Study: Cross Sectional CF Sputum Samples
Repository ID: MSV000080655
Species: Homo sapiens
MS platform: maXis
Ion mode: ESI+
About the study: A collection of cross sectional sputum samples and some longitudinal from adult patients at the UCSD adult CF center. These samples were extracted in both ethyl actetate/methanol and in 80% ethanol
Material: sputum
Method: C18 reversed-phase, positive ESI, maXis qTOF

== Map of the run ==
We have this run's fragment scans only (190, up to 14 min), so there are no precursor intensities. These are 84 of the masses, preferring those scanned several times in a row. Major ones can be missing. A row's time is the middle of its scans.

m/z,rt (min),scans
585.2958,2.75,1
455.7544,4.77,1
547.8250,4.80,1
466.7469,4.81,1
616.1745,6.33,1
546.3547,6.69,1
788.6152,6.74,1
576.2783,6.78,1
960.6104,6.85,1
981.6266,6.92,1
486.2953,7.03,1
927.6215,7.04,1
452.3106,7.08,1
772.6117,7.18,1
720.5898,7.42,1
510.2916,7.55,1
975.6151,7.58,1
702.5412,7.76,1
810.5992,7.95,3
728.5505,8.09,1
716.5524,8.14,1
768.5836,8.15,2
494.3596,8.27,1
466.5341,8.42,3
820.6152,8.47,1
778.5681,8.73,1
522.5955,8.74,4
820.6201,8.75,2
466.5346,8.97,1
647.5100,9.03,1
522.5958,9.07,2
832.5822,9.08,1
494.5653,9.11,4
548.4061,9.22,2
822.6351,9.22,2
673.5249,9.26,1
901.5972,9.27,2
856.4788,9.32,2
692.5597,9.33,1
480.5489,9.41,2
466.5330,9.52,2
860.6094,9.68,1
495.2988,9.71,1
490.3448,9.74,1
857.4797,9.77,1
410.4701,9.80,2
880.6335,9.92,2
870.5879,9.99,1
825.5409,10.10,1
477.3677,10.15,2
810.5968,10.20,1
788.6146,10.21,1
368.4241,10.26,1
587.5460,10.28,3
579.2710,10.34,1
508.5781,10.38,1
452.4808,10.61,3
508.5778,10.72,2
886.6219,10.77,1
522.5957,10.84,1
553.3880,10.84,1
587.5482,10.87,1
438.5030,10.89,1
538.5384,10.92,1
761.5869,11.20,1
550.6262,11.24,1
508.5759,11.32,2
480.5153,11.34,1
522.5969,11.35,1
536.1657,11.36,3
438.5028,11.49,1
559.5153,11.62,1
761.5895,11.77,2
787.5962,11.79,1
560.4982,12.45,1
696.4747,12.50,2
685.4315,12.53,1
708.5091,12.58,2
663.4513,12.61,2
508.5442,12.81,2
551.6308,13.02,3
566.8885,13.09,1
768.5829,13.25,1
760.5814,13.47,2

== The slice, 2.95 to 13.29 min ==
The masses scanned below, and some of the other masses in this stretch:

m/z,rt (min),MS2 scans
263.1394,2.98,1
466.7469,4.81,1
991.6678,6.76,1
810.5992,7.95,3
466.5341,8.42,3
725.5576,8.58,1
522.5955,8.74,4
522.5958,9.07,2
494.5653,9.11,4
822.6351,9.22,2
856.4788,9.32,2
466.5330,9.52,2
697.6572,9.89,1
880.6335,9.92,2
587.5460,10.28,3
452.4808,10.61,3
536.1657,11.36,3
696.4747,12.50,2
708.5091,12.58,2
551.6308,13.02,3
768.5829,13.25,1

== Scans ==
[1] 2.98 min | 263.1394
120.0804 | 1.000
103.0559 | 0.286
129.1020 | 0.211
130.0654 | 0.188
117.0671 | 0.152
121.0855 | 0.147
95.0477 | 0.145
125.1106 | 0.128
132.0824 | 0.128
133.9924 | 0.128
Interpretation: Ion formula probably C14H19N2O3+.

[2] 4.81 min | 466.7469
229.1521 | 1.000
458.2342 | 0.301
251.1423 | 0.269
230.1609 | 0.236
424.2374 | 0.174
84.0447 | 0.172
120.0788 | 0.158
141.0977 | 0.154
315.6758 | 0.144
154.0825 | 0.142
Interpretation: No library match. Formula: undetermined. Small ions: 84.0447 C4H6NO+. Commonly read as 84.0447 (glutamate or glutamine fragment), though other structures fit.

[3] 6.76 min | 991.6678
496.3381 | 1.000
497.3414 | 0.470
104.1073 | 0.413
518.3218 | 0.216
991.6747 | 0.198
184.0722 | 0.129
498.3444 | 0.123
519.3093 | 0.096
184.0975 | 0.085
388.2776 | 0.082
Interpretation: Ion formula C48H101N2O14P2+; adduct and structure open. This scan alone may not settle the call.

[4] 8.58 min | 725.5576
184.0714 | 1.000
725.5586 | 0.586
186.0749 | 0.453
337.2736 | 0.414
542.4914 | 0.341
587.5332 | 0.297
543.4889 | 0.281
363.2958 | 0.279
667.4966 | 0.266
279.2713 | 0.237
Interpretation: Ion formula probably C41H78N2O6P+.

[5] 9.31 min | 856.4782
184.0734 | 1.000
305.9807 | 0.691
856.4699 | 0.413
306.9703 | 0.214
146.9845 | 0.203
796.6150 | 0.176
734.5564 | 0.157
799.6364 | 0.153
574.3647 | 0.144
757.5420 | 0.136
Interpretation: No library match. Formula: undetermined.

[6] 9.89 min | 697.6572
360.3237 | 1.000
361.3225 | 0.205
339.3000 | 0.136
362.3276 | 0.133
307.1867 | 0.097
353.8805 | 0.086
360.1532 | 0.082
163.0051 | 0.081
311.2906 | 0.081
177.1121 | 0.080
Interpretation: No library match. Ranked ion formulas (unconfirmed): C46H85N2O2+, score 0.11.

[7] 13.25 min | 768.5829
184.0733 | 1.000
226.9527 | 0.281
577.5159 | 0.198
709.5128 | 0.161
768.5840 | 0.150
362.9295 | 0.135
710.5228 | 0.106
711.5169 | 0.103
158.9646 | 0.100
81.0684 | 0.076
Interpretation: Ion formula probably C44H83NO7P+. This scan alone may not settle the call.

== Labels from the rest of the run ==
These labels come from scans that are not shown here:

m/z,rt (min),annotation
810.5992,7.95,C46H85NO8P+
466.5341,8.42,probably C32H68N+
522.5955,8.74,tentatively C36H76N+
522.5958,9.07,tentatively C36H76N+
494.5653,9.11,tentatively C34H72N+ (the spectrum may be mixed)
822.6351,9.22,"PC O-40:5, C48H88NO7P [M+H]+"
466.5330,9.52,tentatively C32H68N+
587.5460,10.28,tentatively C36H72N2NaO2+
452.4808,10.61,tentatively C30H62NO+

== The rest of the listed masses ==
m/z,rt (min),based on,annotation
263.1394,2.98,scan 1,tentatively C14H19N2O3+
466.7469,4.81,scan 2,unlabelled
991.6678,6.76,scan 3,probably C48H101N2O14P2+
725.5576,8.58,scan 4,tentatively C41H78N2O6P+
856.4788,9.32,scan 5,unlabelled
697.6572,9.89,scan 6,unlabelled
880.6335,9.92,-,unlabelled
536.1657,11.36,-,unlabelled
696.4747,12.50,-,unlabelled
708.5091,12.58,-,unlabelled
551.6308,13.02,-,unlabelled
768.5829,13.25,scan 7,tentatively C44H83NO7P+